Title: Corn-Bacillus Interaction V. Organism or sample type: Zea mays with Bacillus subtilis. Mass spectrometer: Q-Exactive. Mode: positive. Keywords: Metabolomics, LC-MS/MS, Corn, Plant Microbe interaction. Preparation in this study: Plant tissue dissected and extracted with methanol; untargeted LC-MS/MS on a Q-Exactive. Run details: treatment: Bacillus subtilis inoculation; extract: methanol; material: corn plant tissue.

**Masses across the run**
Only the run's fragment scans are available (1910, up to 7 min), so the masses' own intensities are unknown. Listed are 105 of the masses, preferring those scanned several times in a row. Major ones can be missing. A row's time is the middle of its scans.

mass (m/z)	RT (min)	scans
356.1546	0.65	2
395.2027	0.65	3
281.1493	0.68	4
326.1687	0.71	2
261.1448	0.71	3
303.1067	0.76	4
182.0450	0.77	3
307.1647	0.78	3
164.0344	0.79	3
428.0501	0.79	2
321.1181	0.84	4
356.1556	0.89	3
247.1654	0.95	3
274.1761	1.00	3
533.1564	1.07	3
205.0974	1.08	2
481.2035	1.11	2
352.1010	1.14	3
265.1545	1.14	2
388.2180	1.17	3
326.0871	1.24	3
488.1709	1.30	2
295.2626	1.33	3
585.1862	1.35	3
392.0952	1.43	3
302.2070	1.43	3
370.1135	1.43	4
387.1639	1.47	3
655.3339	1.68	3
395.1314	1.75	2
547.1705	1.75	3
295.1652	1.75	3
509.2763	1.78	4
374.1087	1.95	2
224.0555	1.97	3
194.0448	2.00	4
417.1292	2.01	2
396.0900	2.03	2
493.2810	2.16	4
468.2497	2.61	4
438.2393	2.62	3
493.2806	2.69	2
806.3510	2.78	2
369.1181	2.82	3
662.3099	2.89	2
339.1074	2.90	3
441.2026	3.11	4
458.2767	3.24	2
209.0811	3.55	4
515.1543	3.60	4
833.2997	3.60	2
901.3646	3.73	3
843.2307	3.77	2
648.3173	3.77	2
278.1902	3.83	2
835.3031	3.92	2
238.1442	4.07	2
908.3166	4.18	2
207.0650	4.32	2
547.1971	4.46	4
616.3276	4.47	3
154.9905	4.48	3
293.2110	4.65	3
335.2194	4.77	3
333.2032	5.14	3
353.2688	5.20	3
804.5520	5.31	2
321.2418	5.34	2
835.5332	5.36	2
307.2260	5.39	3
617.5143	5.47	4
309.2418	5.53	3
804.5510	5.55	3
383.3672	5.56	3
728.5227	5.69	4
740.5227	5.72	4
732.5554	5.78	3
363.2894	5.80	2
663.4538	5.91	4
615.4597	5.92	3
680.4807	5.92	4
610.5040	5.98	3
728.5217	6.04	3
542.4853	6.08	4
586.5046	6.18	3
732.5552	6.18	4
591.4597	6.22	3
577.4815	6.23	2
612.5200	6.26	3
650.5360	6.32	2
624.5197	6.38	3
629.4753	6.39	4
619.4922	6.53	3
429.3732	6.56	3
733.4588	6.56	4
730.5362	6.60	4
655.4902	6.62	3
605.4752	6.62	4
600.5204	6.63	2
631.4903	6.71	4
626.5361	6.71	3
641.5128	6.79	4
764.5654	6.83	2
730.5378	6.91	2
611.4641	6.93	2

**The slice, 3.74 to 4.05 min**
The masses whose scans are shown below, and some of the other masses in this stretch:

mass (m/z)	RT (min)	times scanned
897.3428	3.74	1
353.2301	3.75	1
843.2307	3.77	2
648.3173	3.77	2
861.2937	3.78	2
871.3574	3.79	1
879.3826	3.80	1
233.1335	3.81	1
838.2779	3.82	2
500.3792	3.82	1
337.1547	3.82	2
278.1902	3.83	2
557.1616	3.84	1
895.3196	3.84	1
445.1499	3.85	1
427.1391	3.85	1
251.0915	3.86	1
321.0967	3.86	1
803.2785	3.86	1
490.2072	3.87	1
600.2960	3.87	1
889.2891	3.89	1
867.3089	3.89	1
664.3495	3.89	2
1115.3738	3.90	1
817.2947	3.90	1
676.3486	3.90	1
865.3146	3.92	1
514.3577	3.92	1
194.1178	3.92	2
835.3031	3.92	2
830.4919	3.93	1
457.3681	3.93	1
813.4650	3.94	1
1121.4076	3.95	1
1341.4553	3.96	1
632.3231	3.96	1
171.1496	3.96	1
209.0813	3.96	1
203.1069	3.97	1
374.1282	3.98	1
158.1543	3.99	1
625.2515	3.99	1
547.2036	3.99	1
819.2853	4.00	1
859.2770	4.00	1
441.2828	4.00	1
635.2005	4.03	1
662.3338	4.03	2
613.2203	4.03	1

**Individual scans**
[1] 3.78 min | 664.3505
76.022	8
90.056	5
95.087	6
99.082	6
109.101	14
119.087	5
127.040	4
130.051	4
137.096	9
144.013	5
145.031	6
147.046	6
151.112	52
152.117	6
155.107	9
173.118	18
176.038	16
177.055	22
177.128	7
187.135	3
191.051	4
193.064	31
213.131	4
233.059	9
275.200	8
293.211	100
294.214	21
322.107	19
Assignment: Fragments with one fitting formula: 109.101 C8H13+, 95.087 C7H11+. No confident formula. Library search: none.

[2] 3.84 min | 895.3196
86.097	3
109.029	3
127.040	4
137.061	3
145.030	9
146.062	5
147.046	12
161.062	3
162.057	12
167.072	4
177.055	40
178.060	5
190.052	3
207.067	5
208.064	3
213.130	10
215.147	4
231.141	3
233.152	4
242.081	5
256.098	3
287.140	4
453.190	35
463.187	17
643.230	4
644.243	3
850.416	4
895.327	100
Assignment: Fragments with one fitting formula: 109.029 C6H5O2+, 86.097 C5H12N+. No confident formula. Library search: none.

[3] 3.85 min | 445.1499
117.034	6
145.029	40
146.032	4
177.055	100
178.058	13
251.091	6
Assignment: Tentatively Diferuloyl glycerol, COc1cc(C=CC(=O)OCC(O)COC(=O)C=Cc2ccc(O)c(OC)c2)ccc1O (C23H24O9, [M+H]+). (p = 0.61). Likely class: Cinnamic acids and derivatives.
Chance of each structure for C23H24O9 [M+H]+: 61% Diferuloyl glycerol, COc1cc(C=CC(=O)OCC(O)COC(=O)C=Cc2ccc(O)c(OC)c2)ccc1O; 26% 1,2-diferuloyl-glycerol, COc1cc(C=CC(=O)OCC(CO)OC(=O)C=Cc2ccc(O)c(OC)c2)ccc1O; 13% other
Annotated peaks: m/z 251.091 C13H15O5+ (C10H10O4 lost); m/z 177.055 C10H9O3+; m/z 145.029 C9H5O2+; m/z 117.034 C8H5O+

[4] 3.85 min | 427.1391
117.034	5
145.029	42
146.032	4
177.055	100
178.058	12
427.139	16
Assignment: Ion formula probably C23H23O8+. (p = 0.84).
Chance of each structure: 24% Diferuloyl glycerol, COc1cc(C=CC(=O)OCC(O)COC(=O)C=Cc2ccc(O)c(OC)c2)ccc1O as [M+H-H2O]+; 5% COc1cc(C=CC(=O)C(CC(=O)O)=C(O)C=Cc2ccc(O)c(OC)c2)ccc1O as [M+H]+; 4% 1,2-diferuloyl-glycerol, COc1cc(C=CC(=O)OCC(CO)OC(=O)C=Cc2ccc(O)c(OC)c2)ccc1O as [M+H-H2O]+; 67% other
Annotated peaks: m/z 427.139 C23H23O8+ (precursor); m/z 177.055 C10H9O3+; m/z 145.029 C9H5O2+; m/z 117.034 C8H5O+

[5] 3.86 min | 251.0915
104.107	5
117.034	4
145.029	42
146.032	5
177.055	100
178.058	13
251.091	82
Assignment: Composition C13H15O5+; not identified further. (p = 1.00). Likely class: Cinnamic acids and derivatives.
Chance of each structure: 17% COc1cc(C=CC(=O)OCC2CO2)ccc1O as [M+H]+; 16% 1-feruloyl-glycerol, COc1cc(C=CC(=O)OCC(O)CO)ccc1O as [M+H-H2O]+; 67% other
Annotated peaks: m/z 251.091 C13H15O5+ (precursor); m/z 177.055 C10H9O3+ (C3H6O2 lost); m/z 145.029 C9H5O2+ (C4H10O3 lost); m/z 117.034 C8H5O+ (C5H10O4 lost)

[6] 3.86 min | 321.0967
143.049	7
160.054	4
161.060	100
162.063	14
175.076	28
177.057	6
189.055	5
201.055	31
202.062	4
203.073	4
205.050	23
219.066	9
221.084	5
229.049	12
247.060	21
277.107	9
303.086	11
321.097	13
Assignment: Composition C16H17O7+; not identified further. (p = 1.00).
Annotated peaks: m/z 321.097 C16H17O7+ (precursor); m/z 303.086 C16H15O6+ (H2O lost); m/z 277.107 C15H17O5+ (CO2 lost); m/z 247.060 C13H11O5+ (C3H6O2 lost); m/z 229.049 C13H9O4+ (C3H8O3 lost); m/z 219.066 C12H11O4+ (C4H6O3 lost); m/z 205.050 C11H9O4+ (C5H8O3 lost); m/z 201.055 C12H9O3+ (C4H8O4 lost); m/z 189.055 C11H9O3+ (C5H8O4 lost); m/z 175.076 C11H11O2+ (C5H6O5 lost); m/z 161.060 C10H9O2+ (C6H8O5 lost); m/z 143.049 C10H7O+ (C6H10O6 lost)

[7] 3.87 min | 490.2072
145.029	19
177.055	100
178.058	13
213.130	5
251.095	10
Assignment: Ion formula probably C25H32NO9+. (p = 0.60).
Chance of each structure for C25H28O9 [M+NH4]+: 13% C=CCc1ccc(OC2OC(COC(=O)C=Cc3ccc(O)c(OC)c3)C(O)C(O)C2O)cc1 (in silico); 87% other
Annotated peaks: m/z 177.055 C10H9O3+; m/z 145.029 C9H5O2+

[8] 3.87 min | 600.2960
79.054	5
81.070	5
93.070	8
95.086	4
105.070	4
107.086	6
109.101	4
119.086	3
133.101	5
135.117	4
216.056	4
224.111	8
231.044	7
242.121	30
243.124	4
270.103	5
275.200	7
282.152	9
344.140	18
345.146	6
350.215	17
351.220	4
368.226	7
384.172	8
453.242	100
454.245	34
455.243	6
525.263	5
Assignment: Ion formula probably C28H46N3O9S+. Another ion of the same compound would help confirm this. (p = 0.58).
Annotated peaks: m/z 525.263 C26H41N2O7S+ (C2H5NO2 lost); m/z 453.242 C23H37N2O5S+ (C5H9NO4 lost); m/z 344.140 C15H24N2O5S+•; m/z 282.152 C15H24NO2S+; m/z 275.200 C18H27O2+; m/z 270.103 C18H12N3+; m/z 242.121 C12H20NO2S+; m/z 224.111 C12H18NOS+; m/z 135.117 C10H15+; m/z 133.101 C10H13+; m/z 109.101 C8H13+; m/z 107.086 C8H11+; m/z 95.086 C7H11+; m/z 93.070 C7H9+; m/z 81.070 C6H9+; m/z 79.054 C6H7+

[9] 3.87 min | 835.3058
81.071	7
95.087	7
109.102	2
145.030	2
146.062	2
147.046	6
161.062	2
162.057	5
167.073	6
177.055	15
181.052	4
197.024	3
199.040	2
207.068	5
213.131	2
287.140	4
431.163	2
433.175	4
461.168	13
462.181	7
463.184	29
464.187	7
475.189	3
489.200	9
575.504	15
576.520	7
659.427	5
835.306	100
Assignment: Fragments with one fitting formula: 109.102 C8H13+, 95.087 C7H11+, 81.071 C6H9+. No confident formula. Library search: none.

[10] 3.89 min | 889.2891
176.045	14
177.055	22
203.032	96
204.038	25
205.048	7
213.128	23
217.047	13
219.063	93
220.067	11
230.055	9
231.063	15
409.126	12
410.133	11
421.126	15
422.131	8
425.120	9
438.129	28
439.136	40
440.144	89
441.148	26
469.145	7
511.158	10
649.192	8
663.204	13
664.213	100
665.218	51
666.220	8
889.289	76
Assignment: Comes out with scan 3, and the two masses fit one molecule, C23H24O9, as [M+H]+ there and [2M+H]+ here. Going by this scan only: Likely formula C44H50O18 ([M+Na]+, ion C44H50NaO18+). (p = 0.80).
Chance of each structure for C44H50O18 [M+Na]+: 20% COc1cc(C(=O)C(CO)Oc2c(OC)cc(C3OCC4C(c5cc(OC)c(OC(CO)C(=O)c6cc(OC)c(O)c(OC)c6)c(OC)c5)OCC34)cc2OC)cc(OC)c1O (in silico); 80% other
Annotated peaks: m/z 889.289 C44H50NaO18+ (precursor); m/z 665.218 C33H38NaO13+; m/z 231.063 C11H12NaO4+; m/z 219.063 C10H12NaO4+; m/z 217.047 C10H10NaO4+; m/z 213.128 C15H17O+; m/z 205.048 C9H10NaO4+; m/z 204.038 C9H9NaO4+•; m/z 203.032 C9H8NaO4+; m/z 177.055 C10H9O3+; m/z 176.045 C8H9NaO3+•

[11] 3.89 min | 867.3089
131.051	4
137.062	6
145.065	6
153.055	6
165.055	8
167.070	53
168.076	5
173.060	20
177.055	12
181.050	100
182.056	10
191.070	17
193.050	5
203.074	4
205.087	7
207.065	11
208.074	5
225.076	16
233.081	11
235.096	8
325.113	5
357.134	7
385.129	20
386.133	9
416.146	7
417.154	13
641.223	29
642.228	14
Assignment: Likely formula C44H50O18 ([M+H]+, ion C44H51O18+). (p = 0.84).
Chance of each structure for C44H50O18 [M+H]+: 13% COc1cc(C(=O)C(CO)Oc2c(OC)cc(C3OCC4C(c5cc(OC)c(OC(CO)C(=O)c6cc(OC)c(O)c(OC)c6)c(OC)c5)OCC34)cc2OC)cc(OC)c1O (in silico); 87% other
Annotated peaks: m/z 641.223 C33H37O13+; m/z 417.154 C22H25O8+; m/z 385.129 C21H21O7+; m/z 357.134 C20H21O6+; m/z 325.113 C12H21O10+; m/z 235.096 C13H15O4+; m/z 233.081 C13H13O4+; m/z 225.076 C11H13O5+; m/z 207.065 C11H11O4+; m/z 205.087 C12H13O3+; m/z 193.050 C10H9O4+; m/z 191.070 C11H11O3+; m/z 181.050 C9H9O4+; m/z 177.055 C10H9O3+; m/z 173.060 C11H9O2+; m/z 167.070 C9H11O3+; m/z 165.055 C9H9O3+; m/z 153.055 C8H9O3+; m/z 145.065 C10H9O+

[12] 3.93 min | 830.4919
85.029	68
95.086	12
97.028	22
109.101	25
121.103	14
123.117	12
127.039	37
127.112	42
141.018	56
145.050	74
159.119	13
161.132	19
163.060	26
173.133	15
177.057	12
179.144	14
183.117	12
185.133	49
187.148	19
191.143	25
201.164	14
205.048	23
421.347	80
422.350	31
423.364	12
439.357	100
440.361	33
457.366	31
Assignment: Composition C42H72NO15+; not identified further. (p = 0.93).
Annotated peaks: m/z 457.366 C30H49O3+; m/z 439.357 C30H47O2+; m/z 423.364 C30H47O+; m/z 421.347 C30H45O+; m/z 201.164 C15H21+; m/z 191.143 C13H19O+; m/z 187.148 C14H19+; m/z 185.133 C14H17+; m/z 183.117 C14H15+; m/z 179.144 C12H19O+; m/z 177.057 C13H7N+•; m/z 173.133 C13H17+; m/z 163.060 C6H11O5+; m/z 161.132 C12H17+; m/z 145.050 C6H9O4+; m/z 141.018 C6H5O4+; m/z 127.112 C8H15O+; m/z 127.039 C6H7O3+; m/z 123.117 C9H15+; m/z 109.101 C8H13+; m/z 97.028 C5H5O2+; m/z 95.086 C7H11+; m/z 85.029 C4H5O2+

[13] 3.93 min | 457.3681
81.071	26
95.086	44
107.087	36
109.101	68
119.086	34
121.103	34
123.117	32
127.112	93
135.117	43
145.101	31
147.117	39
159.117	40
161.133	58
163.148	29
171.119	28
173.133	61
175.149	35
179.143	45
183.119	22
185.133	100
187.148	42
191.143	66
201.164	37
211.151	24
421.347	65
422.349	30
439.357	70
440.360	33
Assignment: Composition C30H49O3+; not identified further. (p = 1.00).
Annotated peaks: m/z 439.357 C30H47O2+ (H2O lost); m/z 421.347 C30H45O+ (2 H2O lost); m/z 201.164 C15H21+; m/z 191.143 C13H19O+; m/z 187.148 C14H19+; m/z 185.133 C14H17+; m/z 179.143 C12H19O+; m/z 175.149 C13H19+; m/z 173.133 C13H17+; m/z 163.148 C12H19+; m/z 161.133 C12H17+; m/z 159.117 C12H15+; m/z 147.117 C11H15+; m/z 145.101 C11H13+; m/z 135.117 C10H15+; m/z 127.112 C8H15O+; m/z 123.117 C9H15+; m/z 119.086 C9H11+; m/z 109.101 C8H13+; m/z 107.087 C8H11+; m/z 95.086 C7H11+; m/z 81.071 C6H9+

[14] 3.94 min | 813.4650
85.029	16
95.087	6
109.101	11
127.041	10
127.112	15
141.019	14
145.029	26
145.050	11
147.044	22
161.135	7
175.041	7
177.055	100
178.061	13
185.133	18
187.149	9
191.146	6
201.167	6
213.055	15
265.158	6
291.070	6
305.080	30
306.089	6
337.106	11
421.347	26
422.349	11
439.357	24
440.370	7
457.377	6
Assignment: Likely formula C42H68O15 ([M+H]+, ion C42H69O15+). (p = 0.88). Likely class: Steroids and steroid derivatives.
Annotated peaks: m/z 439.357 C30H47O2+; m/z 421.347 C30H45O+; m/z 337.106 C20H17O5+; m/z 305.080 C19H13O4+; m/z 291.070 C11H15O9+; m/z 265.158 C19H21O+; m/z 213.055 C13H9O3+; m/z 187.149 C14H19+; m/z 185.133 C14H17+; m/z 177.055 C10H9O3+; m/z 147.044 C9H7O2+; m/z 145.050 C6H9O4+; m/z 145.029 C9H5O2+; m/z 141.019 C6H5O4+; m/z 127.112 C8H15O+; m/z 109.101 C8H13+; m/z 95.087 C7H11+; m/z 85.029 C4H5O2+

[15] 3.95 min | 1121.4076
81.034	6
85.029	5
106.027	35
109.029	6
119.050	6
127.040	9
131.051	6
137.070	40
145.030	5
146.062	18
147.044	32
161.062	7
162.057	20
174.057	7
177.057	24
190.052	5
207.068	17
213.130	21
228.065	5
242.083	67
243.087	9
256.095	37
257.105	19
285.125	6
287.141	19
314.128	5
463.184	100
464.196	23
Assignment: Fragments with one fitting formula: 127.040 C6H7O3+, 109.029 C6H5O2+, 85.029 C4H5O2+, 81.034 C5H5O+. No confident formula. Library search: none.

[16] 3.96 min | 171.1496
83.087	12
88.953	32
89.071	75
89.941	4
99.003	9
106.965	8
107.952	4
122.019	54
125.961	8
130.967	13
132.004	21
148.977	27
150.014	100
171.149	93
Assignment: Ion formula probably C9H19N2O+. This spectrum alone may not be enough to confirm it. Some main peaks are unassigned, so the spectrum may be mixed.

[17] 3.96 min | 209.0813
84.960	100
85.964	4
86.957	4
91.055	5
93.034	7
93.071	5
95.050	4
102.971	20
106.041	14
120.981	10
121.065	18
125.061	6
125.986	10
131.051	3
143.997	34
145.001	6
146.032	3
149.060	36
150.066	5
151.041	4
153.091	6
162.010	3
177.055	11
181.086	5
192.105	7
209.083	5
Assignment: Composition C11H13O4+; not identified further. Some main peaks are unassigned, so the spectrum may be mixed.

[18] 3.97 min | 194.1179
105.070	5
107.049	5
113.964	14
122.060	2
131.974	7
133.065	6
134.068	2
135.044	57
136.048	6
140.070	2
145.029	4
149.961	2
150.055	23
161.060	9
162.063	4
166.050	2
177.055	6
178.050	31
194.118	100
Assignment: Likely formula C11H15NO2 ([M+H]+, ion C11H16NO2+). (p = 0.72).
Annotated peaks: m/z 194.118 C11H16NO2+ (precursor); m/z 150.055 C8H8NO2+ (C3H8 lost); m/z 140.070 C7H10NO2+ (C4H6 lost); m/z 135.044 C8H7O2+ (C3H9N lost); m/z 133.065 C9H9O+ (C2H7NO lost); m/z 107.049 C7H7O+ (C4H9NO lost); m/z 105.070 C8H9+ (C3H7NO2 lost)

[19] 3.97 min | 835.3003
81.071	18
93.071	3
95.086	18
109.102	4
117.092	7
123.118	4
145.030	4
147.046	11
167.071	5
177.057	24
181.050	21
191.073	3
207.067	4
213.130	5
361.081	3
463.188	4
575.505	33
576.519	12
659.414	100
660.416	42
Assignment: Fragments with one fitting formula: 117.092 C6H13O2+, 95.086 C7H11+, 81.071 C6H9+. No confident formula. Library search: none.

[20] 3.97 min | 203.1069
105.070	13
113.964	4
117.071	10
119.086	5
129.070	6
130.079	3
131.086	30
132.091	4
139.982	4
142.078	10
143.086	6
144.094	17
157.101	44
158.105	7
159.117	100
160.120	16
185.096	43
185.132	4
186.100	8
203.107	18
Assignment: Composition C13H15O2+; not identified further. (p = 1.00).
Annotated peaks: m/z 203.107 C13H15O2+ (precursor); m/z 185.096 C13H13O+ (H2O lost); m/z 159.117 C12H15+ (CO2 lost); m/z 157.101 C12H13+ (CH2O2 lost); m/z 144.094 C11H12+•; m/z 143.086 C11H11+ (C2H4O2 lost); m/z 142.078 C11H10+•; m/z 131.086 C10H11+ (C3H4O2 lost); m/z 129.070 C10H9+ (C3H6O2 lost); m/z 119.086 C9H11+ (C4H4O2 lost); m/z 105.070 C8H9+ (C5H6O2 lost)

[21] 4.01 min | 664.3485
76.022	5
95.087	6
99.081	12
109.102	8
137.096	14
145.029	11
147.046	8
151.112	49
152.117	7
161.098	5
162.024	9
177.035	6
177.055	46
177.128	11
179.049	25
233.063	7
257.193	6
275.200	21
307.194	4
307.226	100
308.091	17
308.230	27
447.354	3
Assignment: Fragments with one fitting formula: 109.102 C8H13+, 95.087 C7H11+. No confident formula. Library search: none.

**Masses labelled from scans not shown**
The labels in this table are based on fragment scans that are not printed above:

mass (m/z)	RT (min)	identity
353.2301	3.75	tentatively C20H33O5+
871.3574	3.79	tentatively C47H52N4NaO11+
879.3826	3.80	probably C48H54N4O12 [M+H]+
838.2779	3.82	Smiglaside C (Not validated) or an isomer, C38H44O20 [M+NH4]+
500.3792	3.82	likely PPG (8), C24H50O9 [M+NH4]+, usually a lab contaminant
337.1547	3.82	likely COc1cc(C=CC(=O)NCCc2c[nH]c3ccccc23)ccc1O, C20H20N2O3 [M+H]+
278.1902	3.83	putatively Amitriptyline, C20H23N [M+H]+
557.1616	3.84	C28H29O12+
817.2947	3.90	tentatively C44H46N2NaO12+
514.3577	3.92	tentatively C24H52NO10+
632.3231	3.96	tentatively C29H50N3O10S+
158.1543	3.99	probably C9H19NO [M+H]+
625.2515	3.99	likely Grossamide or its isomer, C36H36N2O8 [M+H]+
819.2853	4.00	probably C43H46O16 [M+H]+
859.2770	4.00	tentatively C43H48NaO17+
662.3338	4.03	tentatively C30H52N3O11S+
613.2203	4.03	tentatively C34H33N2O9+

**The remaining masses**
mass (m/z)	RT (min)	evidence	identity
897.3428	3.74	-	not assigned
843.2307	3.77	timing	probably [M+Na]+ of the molecule that gives 838.2779 (Smiglaside C (Not validated) or an isomer)
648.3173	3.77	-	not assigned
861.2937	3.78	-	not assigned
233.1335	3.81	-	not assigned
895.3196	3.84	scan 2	not assigned
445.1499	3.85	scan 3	tentatively Diferuloyl glycerol, C23H24O9 [M+H]+
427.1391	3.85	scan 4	tentatively C23H23O8+
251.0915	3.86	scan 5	C13H15O5+
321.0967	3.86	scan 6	C16H17O7+
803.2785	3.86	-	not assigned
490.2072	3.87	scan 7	tentatively C25H32NO9+
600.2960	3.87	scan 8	tentatively C28H46N3O9S+
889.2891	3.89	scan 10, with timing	probably C44H50O18 [M+Na]+, though it may just be [2M+H]+ of the molecule that gives 445.1499 (tentatively Diferuloyl glycerol)
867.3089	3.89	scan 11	probably C44H50O18 [M+H]+
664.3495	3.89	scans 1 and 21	not assigned
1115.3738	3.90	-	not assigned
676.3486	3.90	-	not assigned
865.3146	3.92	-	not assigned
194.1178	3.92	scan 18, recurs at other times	probably C11H15NO2 [M+H]+ (perhaps background, or a peak's tail)
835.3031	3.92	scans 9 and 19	not assigned
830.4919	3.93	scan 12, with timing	probably [M+NH4]+ of the molecule that gives 813.4650 (C42H68O15)
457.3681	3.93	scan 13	C30H49O3+
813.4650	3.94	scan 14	probably C42H68O15 [M+H]+
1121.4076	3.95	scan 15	not assigned
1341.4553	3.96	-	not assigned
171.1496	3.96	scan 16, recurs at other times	tentatively C9H19N2O+ (the spectrum may be mixed) (perhaps background, or a peak's tail)
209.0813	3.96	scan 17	probably C11H13O4+ (the spectrum may be mixed)
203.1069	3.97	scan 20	C13H15O2+
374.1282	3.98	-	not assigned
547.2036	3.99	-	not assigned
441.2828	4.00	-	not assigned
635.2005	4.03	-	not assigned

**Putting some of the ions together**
- At 3.82 min, 2 masses probably come from one molecule, Smiglaside C (Not validated) or an isomer (C38H44O20): 838.2779 [M+NH4]+ and 843.2307 [M+Na]+.
- At 3.94 min, 2 masses probably come from one molecule, C42H68O15: 813.4650 [M+H]+ and 830.4919 [M+NH4]+.